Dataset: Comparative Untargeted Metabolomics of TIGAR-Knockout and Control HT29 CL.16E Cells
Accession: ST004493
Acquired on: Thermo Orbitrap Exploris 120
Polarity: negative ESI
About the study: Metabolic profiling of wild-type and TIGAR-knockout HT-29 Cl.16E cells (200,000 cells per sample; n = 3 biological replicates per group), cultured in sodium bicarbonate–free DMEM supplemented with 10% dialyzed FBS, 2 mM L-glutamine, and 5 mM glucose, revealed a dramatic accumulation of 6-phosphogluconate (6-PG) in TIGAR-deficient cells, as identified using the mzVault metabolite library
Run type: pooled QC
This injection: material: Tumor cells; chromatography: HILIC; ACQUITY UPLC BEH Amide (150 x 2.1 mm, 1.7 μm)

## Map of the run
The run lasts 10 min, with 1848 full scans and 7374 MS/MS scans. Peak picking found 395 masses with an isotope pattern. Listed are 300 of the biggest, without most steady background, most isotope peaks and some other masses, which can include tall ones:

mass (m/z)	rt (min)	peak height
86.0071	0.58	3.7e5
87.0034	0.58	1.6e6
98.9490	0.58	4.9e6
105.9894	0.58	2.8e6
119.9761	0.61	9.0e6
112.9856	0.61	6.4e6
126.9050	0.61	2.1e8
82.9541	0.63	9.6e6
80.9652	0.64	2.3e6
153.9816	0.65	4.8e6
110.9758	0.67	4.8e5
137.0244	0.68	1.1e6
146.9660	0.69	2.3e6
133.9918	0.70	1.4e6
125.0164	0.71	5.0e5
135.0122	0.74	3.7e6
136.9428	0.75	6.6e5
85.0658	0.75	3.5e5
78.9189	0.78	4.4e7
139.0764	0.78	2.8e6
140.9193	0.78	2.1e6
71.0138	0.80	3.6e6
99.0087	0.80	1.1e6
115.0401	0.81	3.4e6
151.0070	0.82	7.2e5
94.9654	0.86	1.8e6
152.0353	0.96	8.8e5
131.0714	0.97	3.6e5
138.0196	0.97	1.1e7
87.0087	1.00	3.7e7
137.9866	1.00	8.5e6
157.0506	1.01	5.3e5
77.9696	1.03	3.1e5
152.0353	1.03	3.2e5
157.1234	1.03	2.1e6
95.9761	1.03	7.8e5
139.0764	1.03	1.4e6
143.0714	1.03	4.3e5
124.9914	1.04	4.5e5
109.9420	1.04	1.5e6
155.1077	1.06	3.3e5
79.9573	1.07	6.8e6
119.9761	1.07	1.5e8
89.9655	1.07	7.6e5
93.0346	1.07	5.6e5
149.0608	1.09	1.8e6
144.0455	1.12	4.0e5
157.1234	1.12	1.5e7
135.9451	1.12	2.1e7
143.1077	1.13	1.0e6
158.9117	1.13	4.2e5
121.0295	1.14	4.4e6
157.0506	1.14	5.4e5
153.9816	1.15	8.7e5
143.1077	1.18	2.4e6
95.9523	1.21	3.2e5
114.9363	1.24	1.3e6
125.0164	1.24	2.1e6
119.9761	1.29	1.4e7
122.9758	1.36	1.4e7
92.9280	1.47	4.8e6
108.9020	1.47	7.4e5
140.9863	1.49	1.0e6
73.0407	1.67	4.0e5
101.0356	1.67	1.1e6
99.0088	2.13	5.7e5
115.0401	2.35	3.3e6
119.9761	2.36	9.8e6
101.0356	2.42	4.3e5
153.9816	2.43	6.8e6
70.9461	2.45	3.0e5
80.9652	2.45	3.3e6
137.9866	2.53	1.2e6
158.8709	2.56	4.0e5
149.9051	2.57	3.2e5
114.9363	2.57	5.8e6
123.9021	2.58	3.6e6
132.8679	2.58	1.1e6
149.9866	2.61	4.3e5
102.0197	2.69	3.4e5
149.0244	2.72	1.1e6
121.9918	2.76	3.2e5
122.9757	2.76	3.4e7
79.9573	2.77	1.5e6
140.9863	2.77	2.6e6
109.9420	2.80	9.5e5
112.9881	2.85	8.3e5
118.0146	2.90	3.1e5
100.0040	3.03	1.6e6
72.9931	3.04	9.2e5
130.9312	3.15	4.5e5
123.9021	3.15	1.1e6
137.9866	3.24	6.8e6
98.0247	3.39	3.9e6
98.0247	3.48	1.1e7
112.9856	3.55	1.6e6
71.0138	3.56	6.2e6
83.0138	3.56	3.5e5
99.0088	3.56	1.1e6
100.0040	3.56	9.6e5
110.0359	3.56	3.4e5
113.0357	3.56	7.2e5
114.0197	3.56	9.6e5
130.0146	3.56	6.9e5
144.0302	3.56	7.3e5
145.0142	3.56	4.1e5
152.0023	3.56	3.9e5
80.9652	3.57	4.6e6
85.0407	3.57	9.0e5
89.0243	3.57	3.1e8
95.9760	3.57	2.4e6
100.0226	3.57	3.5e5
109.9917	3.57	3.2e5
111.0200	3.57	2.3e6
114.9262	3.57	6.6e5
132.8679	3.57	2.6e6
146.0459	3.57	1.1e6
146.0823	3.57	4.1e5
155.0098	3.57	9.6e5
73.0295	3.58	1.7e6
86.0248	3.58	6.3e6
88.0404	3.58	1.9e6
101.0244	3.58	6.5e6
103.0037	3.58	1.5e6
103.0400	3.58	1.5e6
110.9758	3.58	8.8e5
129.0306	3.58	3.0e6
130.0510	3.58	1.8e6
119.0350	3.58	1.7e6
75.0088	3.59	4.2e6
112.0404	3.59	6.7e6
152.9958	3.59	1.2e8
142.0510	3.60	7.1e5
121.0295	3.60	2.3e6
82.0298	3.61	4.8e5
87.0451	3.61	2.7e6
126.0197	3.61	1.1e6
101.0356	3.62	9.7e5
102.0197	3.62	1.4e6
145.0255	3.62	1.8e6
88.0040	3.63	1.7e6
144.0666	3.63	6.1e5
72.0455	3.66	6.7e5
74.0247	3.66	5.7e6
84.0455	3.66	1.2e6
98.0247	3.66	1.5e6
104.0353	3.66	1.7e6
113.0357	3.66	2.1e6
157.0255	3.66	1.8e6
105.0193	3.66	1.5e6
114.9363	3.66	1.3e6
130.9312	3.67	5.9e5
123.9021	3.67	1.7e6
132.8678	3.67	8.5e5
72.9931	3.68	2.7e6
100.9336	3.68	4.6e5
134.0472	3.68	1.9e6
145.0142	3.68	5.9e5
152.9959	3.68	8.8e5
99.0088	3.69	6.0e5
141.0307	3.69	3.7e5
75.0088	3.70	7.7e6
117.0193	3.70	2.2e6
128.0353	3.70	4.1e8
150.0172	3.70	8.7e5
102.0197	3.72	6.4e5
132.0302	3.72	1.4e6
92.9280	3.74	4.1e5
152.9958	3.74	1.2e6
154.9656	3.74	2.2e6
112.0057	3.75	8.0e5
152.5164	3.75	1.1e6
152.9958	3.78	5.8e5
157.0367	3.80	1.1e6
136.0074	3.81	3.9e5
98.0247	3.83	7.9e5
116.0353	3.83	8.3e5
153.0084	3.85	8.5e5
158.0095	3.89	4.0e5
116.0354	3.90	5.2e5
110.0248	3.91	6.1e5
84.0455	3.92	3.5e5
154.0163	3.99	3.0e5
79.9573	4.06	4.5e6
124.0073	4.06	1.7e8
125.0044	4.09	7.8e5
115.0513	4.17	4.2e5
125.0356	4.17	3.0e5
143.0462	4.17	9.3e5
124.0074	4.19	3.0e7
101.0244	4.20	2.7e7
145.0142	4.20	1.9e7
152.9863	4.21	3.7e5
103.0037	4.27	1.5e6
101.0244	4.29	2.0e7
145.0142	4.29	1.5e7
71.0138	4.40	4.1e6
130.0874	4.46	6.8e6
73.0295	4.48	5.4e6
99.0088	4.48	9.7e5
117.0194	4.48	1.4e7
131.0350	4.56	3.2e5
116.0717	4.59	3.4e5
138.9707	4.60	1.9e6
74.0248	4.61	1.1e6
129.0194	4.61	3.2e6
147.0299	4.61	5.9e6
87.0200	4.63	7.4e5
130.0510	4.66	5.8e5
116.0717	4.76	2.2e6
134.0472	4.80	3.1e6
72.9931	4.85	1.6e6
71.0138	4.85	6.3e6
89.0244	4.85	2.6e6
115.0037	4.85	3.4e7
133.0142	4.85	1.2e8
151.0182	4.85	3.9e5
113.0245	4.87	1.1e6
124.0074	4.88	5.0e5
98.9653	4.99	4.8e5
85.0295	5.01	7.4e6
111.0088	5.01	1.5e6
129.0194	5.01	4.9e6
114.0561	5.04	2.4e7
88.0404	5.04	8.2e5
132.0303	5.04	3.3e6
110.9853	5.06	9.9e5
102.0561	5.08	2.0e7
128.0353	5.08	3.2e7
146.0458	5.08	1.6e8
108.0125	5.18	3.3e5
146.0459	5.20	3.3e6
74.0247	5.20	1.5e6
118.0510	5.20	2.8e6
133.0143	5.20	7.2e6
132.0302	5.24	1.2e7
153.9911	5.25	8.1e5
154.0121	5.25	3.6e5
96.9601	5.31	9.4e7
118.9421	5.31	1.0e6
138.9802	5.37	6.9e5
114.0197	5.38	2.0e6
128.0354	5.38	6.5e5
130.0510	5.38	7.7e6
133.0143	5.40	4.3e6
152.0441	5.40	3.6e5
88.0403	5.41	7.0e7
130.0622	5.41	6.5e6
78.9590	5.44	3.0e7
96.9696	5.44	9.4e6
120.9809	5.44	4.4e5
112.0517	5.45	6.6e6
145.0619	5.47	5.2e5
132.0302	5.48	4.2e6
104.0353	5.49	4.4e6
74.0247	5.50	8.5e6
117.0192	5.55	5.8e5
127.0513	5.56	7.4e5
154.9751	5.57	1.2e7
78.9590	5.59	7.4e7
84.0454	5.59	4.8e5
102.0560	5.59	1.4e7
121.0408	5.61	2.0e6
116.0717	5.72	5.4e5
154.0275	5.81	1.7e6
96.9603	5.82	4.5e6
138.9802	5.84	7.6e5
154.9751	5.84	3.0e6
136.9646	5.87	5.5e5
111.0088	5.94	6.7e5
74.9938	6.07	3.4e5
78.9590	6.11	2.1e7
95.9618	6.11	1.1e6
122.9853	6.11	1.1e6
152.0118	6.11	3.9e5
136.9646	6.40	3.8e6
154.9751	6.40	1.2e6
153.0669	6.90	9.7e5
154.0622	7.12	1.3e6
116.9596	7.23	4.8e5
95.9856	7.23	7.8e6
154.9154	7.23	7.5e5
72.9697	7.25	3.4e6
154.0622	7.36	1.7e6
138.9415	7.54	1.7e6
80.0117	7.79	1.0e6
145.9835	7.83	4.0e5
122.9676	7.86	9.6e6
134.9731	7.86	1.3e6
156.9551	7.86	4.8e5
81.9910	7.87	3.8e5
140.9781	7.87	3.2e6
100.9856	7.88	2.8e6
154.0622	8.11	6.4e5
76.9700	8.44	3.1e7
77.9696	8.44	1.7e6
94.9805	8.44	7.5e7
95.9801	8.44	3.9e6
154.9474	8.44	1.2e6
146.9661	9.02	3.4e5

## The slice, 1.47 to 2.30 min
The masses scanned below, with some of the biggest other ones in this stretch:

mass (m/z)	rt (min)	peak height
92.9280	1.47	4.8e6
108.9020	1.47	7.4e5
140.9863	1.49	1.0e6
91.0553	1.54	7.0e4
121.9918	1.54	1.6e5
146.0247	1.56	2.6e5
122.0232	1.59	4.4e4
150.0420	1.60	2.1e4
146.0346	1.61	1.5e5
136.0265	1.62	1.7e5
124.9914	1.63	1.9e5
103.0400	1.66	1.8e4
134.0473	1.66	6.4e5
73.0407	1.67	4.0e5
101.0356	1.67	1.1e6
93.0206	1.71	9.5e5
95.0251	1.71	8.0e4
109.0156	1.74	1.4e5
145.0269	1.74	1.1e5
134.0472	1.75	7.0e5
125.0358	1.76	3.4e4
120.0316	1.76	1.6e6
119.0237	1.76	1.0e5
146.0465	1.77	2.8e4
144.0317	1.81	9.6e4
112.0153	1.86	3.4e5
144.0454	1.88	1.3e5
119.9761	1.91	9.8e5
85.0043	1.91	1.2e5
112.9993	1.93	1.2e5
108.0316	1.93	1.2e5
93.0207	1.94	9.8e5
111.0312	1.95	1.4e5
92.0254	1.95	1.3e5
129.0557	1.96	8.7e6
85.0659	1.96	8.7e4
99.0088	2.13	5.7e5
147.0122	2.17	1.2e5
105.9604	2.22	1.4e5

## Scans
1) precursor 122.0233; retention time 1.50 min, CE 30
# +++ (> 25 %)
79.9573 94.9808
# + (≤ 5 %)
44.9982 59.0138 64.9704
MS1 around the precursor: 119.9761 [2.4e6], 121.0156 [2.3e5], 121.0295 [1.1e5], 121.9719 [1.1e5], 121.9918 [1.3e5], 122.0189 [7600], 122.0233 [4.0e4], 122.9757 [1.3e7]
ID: Likely inorganic or metal-containing ion. The spectrum may be mixed.

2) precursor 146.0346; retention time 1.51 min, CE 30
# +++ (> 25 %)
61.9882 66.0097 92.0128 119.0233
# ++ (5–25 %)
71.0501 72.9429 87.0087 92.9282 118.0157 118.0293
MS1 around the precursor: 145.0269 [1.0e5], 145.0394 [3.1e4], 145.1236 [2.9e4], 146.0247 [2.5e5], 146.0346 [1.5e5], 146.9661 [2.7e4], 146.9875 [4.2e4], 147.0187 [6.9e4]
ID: Precursor loses HCN to 119.0233. Tentative composition C7H4N3O-. The spectrum may be mixed.

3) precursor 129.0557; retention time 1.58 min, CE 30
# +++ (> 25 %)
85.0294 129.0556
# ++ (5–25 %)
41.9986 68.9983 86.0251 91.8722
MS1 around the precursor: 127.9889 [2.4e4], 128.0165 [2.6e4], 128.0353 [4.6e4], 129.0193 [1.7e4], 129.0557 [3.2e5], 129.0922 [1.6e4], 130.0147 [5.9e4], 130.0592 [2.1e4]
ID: Assigned ions: 85.0294 C4H5O2-, 68.9983 C3HO2-. The ion is C6H9O3-.

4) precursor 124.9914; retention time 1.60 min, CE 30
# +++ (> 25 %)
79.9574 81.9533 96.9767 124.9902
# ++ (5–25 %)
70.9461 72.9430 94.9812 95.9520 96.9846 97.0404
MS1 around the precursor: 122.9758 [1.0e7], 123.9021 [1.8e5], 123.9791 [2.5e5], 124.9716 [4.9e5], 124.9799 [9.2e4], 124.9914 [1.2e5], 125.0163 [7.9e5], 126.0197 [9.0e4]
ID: The ion is C2H5O4S-. The spectrum may be mixed.

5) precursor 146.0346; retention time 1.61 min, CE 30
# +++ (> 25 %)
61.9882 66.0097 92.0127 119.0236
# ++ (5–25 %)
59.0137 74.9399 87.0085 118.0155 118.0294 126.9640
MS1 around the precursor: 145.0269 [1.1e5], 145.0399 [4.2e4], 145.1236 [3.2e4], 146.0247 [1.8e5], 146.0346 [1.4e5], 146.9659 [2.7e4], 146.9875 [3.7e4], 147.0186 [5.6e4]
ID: Precursor loses HCN to 119.0236. Fragments with one fitting formula: 118.0294 C7H4NO-, 87.0085 C3H3O3-. No formula scored well. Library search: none. The spectrum may be mixed.

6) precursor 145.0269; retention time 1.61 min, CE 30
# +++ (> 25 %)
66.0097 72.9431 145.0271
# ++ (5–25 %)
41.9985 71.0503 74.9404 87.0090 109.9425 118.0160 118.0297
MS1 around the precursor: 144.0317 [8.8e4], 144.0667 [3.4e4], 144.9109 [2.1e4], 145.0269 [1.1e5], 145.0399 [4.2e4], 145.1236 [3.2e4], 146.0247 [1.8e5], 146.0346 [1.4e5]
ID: Precursor loses HCN to 118.0160. Tentative composition C5HN6-. The spectrum may be mixed.

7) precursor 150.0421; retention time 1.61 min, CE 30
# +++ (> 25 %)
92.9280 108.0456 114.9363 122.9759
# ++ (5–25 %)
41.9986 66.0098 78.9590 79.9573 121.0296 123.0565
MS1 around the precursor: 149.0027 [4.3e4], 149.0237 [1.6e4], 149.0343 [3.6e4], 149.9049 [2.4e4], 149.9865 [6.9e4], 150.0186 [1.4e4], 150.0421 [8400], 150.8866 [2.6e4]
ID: Tentative composition C5H4N5O-. This spectrum alone may not be enough to confirm it. Some main peaks are unassigned, so the spectrum may be mixed. The spectrum may be mixed.

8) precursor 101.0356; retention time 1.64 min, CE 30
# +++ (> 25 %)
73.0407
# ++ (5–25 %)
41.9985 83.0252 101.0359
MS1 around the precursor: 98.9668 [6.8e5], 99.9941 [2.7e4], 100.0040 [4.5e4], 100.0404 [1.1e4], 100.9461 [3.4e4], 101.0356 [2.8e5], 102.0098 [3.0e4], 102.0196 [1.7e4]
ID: Fragment formulas: 73.0407 C2H5N2O-, 41.9985 CNO-. C3H5N2O2-; most likely C3H6N2O2 as [M-H]-. No structure assigned. Class: Carboxylic acids and derivatives.
Structure candidates for C3H6N2O2 [M-H]-, most likely first: 31% 2-formamidoacetamide, NC(=O)CNC=O | 69% not listed

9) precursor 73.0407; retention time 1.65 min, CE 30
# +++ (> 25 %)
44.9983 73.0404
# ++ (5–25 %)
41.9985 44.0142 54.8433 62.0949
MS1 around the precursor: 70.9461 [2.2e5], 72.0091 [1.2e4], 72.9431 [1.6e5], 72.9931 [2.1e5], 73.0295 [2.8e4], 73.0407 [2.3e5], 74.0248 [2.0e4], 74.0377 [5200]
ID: Elutes with scan 8, which has this ion among its fragments, so it may be a piece formed before the scan. From this scan alone: Precursor loses CH5N to 41.9985. Tentative composition C2H5N2O-. The spectrum may be mixed.

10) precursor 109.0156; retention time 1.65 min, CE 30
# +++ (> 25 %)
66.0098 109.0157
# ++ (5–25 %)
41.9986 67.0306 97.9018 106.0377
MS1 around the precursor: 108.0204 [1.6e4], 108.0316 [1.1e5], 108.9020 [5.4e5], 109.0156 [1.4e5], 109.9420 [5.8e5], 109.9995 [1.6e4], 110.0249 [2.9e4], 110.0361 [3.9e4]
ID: The ion is C3HN4O-.

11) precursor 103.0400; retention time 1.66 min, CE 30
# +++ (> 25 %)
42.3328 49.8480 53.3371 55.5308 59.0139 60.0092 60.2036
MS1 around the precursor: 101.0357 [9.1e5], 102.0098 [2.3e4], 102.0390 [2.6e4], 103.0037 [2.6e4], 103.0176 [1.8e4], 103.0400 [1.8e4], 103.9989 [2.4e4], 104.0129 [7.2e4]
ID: The ion is C4H7O3-. A better scan would help confirm this. Some main peaks are unassigned, so the spectrum may be mixed. The spectrum may be mixed.

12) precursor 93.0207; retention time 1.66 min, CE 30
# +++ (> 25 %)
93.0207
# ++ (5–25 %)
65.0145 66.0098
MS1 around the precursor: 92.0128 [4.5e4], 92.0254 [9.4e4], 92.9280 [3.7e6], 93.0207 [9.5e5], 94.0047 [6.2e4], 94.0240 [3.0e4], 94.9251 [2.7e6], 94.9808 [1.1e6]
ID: C3HN4-; most likely C3H2N4 as [M-H]-. No structure assigned.
Structure candidates for C3H2N4 [M-H]-, most likely first: 24% 2H-triazole-4-carbonitrile, N#Cc1cn[nH]n1 | 10% hydrazonomalononitrile, N#CC(C#N)=NN | 9% 1H-1,2,4-triazole-5-carbonitrile, N#Cc1ncn[nH]1 | 57% not listed

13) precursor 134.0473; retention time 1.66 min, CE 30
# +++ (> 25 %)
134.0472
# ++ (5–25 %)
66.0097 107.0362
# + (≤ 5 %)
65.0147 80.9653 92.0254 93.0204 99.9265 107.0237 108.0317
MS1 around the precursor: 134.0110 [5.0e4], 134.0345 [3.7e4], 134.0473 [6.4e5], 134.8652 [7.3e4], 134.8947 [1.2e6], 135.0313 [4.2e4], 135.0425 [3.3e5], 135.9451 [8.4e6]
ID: C5H4N5-; most likely C5H5N5 as [M-H]-. No structure assigned.

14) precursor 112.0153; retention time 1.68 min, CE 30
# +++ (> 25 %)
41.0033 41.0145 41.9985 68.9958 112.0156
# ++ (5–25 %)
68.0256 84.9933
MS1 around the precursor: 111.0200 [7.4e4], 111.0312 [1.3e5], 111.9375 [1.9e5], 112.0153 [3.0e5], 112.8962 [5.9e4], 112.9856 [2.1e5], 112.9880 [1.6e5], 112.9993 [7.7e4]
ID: Fragment formulas: 41.9985 CNO-, 41.0033 C2HO-. C3H2N3O2-; most likely C3H3N3O2 as [M-H]-. No structure assigned.
Structure candidates for C3H3N3O2 [M-H]-, most likely first: 14% 2H-1,2,4-triazine-3,5-dione, O=c1cn[nH]c(=O)[nH]1 | 7% 2-amino-1H-imidazole-4,5-dione, NC1=NC(=O)C(=O)N1 | 5% 1H-1,3,5-triazine-2,4-dione, O=c1nc[nH]c(=O)[nH]1 | 74% not listed

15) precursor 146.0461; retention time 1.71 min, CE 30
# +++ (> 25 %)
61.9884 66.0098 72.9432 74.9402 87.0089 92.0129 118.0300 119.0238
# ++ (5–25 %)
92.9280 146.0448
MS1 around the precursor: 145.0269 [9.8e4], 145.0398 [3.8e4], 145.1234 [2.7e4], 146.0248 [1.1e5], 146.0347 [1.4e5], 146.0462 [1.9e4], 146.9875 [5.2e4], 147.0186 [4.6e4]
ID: The ion is C5H8NO4-. The spectrum may be mixed.

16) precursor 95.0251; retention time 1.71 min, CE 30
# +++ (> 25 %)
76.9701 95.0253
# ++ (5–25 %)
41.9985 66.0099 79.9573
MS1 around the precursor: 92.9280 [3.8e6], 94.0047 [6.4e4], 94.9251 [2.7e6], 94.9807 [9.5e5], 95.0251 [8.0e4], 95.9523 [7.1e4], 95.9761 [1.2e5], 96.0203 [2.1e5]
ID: Tentative composition C4H3N2O-. This spectrum alone may not be enough to confirm it. The spectrum may be mixed.

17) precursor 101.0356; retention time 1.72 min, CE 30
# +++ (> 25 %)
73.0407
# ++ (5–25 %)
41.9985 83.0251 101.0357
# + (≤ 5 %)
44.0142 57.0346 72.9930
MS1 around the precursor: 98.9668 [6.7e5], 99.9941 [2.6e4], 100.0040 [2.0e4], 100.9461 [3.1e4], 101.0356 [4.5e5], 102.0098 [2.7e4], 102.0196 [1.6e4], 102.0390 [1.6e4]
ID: Fragment formulas: 83.0251 C3H3N2O-, 73.0407 C2H5N2O-, 41.9985 CNO-. The ion is C3H5N2O2-.

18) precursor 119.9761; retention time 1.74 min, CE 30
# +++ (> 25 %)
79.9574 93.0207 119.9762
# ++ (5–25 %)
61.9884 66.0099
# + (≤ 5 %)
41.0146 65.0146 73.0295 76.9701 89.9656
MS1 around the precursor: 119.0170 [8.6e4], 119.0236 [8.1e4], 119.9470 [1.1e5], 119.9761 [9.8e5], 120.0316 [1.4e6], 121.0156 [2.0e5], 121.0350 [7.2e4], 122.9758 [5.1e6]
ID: Fragment formulas: 89.9656 CNO2S-, 76.9701 CHO2S-. The ion is C2H2NO3S-. The spectrum may be mixed.

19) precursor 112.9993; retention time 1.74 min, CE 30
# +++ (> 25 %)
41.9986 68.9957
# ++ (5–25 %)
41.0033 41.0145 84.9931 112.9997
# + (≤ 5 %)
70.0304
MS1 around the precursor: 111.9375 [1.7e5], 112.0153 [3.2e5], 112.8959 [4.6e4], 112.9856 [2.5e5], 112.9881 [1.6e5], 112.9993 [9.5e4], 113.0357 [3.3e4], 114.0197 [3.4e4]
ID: Assigned product ions: 41.9986 CNO-, 41.0033 C2HO-. C3HN2O3-; most likely C3H2N2O3 as [M-H]-. No structure assigned. The spectrum may be mixed.

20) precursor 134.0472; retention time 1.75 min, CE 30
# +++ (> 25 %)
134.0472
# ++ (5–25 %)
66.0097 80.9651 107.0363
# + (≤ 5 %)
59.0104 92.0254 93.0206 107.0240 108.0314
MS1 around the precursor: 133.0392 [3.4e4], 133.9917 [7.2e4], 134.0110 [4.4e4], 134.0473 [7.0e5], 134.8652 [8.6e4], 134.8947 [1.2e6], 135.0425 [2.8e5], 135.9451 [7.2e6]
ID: Fragments: 107.0363 C4H3N4-, 92.0254 C4H2N3-. C5H4N5-; most likely C5H5N5 as [M-H]-. No structure assigned.

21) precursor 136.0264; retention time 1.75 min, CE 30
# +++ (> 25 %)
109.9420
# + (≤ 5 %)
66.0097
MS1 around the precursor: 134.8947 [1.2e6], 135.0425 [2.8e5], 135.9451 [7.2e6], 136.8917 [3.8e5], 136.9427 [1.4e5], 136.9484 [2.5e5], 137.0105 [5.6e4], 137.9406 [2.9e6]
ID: C4H2N5O-; most likely C4H3N5O as [M-H]-. No structure assigned. The spectrum may be mixed.

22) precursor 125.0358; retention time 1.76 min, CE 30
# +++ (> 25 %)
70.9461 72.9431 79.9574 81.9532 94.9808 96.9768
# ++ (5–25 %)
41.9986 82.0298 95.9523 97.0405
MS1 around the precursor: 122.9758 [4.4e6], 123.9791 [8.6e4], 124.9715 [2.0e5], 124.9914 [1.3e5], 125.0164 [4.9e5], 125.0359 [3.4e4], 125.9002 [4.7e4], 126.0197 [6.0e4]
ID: Fragments with one fitting formula: 97.0405 C4H5N2O-, 82.0298 C4H4NO-. No formula scored well. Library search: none. The spectrum may be mixed.

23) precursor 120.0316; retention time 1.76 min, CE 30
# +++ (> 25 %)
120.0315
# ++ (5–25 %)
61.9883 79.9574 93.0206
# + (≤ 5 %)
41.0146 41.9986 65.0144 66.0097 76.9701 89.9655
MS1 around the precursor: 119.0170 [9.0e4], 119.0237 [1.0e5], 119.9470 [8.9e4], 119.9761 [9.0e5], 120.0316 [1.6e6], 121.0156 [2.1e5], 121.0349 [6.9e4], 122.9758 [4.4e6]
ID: Precursor loses HCN to 93.0206. Tentative composition C4H2N5-.

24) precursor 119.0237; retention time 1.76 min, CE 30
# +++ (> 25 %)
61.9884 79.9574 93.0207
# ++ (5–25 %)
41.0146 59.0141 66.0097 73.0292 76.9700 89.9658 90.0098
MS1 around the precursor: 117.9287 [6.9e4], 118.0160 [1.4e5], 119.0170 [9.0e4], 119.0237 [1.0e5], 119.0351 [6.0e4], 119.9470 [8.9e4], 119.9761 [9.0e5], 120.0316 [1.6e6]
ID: Fragments with one fitting formula: 73.0292 C3H5O2-, 59.0141 C2H3O2-. No formula scored well. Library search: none. The spectrum may be mixed.

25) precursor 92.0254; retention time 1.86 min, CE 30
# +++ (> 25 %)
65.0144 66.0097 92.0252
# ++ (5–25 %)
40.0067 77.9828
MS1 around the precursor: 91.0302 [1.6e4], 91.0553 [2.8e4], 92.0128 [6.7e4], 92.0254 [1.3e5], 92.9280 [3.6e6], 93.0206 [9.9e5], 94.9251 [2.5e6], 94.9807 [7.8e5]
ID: C4H2N3-; most likely C4H3N3 as [M-H]-. No structure assigned.

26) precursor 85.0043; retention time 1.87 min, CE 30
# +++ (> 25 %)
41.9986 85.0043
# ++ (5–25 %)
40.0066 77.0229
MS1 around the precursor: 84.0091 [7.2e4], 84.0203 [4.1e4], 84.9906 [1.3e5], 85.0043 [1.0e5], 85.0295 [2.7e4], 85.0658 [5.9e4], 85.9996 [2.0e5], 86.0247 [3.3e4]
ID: The ion is C2HN2O2-.

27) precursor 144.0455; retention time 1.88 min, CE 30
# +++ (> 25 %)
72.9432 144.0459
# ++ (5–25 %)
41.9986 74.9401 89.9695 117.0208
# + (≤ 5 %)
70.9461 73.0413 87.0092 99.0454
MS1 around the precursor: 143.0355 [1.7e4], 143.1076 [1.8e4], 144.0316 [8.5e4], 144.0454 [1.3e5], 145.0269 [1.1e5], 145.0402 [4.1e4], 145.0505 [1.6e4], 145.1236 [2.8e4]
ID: No formula scored well. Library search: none.

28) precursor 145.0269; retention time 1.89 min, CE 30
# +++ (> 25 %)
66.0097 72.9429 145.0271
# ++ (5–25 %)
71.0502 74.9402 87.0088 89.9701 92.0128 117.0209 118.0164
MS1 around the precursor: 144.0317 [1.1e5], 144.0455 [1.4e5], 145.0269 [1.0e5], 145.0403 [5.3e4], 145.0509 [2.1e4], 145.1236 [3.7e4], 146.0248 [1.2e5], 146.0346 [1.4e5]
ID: Tentative composition C5HN6-. The spectrum may be mixed.

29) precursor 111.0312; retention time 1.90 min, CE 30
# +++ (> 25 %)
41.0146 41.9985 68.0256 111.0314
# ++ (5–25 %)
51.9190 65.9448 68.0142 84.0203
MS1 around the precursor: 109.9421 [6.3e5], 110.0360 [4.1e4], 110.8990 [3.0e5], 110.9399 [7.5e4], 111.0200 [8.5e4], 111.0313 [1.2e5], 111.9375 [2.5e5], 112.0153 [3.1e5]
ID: The ion is C3H3N4O-.

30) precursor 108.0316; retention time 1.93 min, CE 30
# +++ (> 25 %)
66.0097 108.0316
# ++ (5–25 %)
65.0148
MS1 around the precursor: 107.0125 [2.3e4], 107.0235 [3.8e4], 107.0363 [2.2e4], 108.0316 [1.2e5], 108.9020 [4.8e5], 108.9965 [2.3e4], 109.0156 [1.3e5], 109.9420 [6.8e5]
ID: C3H2N5-; most likely C3H3N5 as [M-H]-. No structure assigned.

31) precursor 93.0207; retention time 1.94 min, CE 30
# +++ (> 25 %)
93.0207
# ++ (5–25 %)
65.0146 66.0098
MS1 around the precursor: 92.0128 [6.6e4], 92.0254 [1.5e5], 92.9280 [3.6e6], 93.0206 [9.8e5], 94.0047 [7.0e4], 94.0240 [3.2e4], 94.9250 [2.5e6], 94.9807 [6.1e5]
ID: C3HN4-; most likely C3H2N4 as [M-H]-. No structure assigned.
Structure candidates for C3H2N4 [M-H]-, most likely first: 24% 2H-triazole-4-carbonitrile, N#Cc1cn[nH]n1 | 10% hydrazonomalononitrile, N#CC(C#N)=NN | 9% 1H-1,2,4-triazole-5-carbonitrile, N#Cc1ncn[nH]1 | 57% not listed

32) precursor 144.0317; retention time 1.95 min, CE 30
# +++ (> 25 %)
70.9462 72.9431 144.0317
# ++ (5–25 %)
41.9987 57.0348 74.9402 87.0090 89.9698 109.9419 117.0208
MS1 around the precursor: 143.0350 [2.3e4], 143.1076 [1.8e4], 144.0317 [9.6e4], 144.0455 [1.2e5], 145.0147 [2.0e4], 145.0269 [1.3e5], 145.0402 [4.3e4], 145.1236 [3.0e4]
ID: Likely inorganic or metal-containing ion. The spectrum may be mixed.

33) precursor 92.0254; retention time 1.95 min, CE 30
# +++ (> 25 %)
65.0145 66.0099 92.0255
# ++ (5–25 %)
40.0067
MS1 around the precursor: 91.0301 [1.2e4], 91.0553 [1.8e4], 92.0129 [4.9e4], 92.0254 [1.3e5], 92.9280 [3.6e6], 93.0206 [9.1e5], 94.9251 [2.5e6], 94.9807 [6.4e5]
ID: C4H2N3-; most likely C4H3N3 as [M-H]-. No structure assigned.

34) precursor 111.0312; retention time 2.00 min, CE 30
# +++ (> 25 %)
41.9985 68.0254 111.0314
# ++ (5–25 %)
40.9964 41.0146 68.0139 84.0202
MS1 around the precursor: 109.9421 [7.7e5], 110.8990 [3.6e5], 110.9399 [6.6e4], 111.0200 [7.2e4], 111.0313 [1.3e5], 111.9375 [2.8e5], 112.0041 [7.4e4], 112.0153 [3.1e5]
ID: The ion is C3H3N4O-.

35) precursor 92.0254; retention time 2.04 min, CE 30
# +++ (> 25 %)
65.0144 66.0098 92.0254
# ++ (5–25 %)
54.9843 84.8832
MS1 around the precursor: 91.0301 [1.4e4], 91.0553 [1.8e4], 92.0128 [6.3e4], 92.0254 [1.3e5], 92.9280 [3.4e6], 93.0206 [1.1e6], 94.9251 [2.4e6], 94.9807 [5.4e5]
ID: C4H2N3-; most likely C4H3N3 as [M-H]-. No structure assigned.

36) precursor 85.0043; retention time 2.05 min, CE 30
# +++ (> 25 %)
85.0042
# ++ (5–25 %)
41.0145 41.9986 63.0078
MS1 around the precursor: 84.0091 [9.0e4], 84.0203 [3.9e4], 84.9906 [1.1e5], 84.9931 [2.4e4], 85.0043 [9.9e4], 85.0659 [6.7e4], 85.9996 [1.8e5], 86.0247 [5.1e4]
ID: The ion is C2HN2O2-.

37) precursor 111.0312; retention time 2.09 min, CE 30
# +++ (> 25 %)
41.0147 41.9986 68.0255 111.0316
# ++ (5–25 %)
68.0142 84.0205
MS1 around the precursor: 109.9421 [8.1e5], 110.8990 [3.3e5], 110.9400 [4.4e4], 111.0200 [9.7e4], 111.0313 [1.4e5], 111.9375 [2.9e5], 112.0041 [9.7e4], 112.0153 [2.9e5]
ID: The ion is C3H3N4O-.

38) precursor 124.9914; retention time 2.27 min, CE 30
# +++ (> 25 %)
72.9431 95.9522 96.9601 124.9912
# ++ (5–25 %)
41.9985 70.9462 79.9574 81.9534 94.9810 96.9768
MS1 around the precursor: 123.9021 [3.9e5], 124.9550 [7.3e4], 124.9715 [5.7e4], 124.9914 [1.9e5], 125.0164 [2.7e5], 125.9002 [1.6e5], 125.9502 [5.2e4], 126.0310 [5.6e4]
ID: Assigned product ions: 96.9601 HO4S-, 94.9810 CH3O3S-. C2H5O4S-; most likely C2H6O4S as [M-H]-. No structure assigned.
Structure candidates for C2H6O4S [M-H]-, most likely first: 13% Ethyl sulfate, CCOS(=O)(=O)O | 4% Isethionic acid, O=S(=O)(O)CCO | 83% not listed

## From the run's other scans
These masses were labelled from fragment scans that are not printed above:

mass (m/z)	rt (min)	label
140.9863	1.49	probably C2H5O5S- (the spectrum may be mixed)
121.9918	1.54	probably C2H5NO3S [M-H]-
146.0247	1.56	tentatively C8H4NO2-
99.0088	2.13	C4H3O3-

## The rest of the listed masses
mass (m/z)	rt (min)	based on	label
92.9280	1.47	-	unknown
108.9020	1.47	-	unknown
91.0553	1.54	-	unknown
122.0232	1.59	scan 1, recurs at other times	probably an inorganic or metal-containing ion (perhaps background, or a peak's tail)
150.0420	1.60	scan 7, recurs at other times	tentatively C5H4N5O- (the spectrum may be mixed) (perhaps background, or a peak's tail)
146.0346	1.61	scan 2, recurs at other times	tentatively C7H4N3O- (the spectrum may be mixed) (perhaps background, or a peak's tail)
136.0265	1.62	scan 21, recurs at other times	probably C4H3N5O [M-H]- (the spectrum may be mixed) (perhaps background, or a peak's tail)
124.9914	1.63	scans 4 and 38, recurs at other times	probably C2H6O4S [M-H]- (perhaps background, or a peak's tail)
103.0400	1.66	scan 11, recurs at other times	probably C4H7O3- (the spectrum may be mixed) (perhaps background, or a peak's tail)
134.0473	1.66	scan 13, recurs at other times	probably C5H5N5 [M-H]- (perhaps background, or a peak's tail)
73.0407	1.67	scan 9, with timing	C2H5N2O-, probably an in-source fragment of the molecule that gives 101.0356 (C3H6N2O2)
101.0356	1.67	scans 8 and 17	probably C3H6N2O2 [M-H]-
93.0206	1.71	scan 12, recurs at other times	probably C3H2N4 [M-H]- (perhaps background, or a peak's tail)
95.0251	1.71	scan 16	tentatively C4H3N2O- (the spectrum may be mixed)
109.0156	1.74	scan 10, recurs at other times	C3HN4O- (perhaps background, or a peak's tail)
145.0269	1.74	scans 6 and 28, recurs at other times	tentatively C5HN6- (the spectrum may be mixed) (perhaps background, or a peak's tail)
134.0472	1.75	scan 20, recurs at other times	probably C5H5N5 [M-H]- (perhaps background, or a peak's tail)
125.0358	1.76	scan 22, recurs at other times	unknown (perhaps background, or a peak's tail)
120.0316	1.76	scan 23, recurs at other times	tentatively C4H2N5- (perhaps background, or a peak's tail)
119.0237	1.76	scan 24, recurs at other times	unknown (perhaps background, or a peak's tail)
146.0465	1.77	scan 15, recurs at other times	probably C5H8NO4- (the spectrum may be mixed) (perhaps background, or a peak's tail)
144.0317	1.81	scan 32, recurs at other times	probably an inorganic or metal-containing ion (perhaps background, or a peak's tail)
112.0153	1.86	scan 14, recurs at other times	probably C3H3N3O2 [M-H]- (perhaps background, or a peak's tail)
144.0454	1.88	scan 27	unknown
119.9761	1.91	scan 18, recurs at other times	C2H2NO3S- (the spectrum may be mixed) (perhaps background, or a peak's tail)
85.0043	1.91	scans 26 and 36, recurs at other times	C2HN2O2- (perhaps background, or a peak's tail)
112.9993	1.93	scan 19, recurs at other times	probably C3H2N2O3 [M-H]- (the spectrum may be mixed) (perhaps background, or a peak's tail)
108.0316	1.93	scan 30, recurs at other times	probably C3H3N5 [M-H]- (perhaps background, or a peak's tail)
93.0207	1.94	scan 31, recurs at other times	probably C3H2N4 [M-H]- (perhaps background, or a peak's tail)
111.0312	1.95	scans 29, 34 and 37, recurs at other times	C3H3N4O- (perhaps background, or a peak's tail)
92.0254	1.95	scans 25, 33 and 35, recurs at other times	probably C4H3N3 [M-H]- (perhaps background, or a peak's tail)
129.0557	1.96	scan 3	C6H9O3-
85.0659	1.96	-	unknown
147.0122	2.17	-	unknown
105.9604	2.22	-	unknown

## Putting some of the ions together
- At 1.67 min, 2 masses probably come from one molecule, C3H6N2O2: 101.0356 [M-H]- and 73.0407 fragment.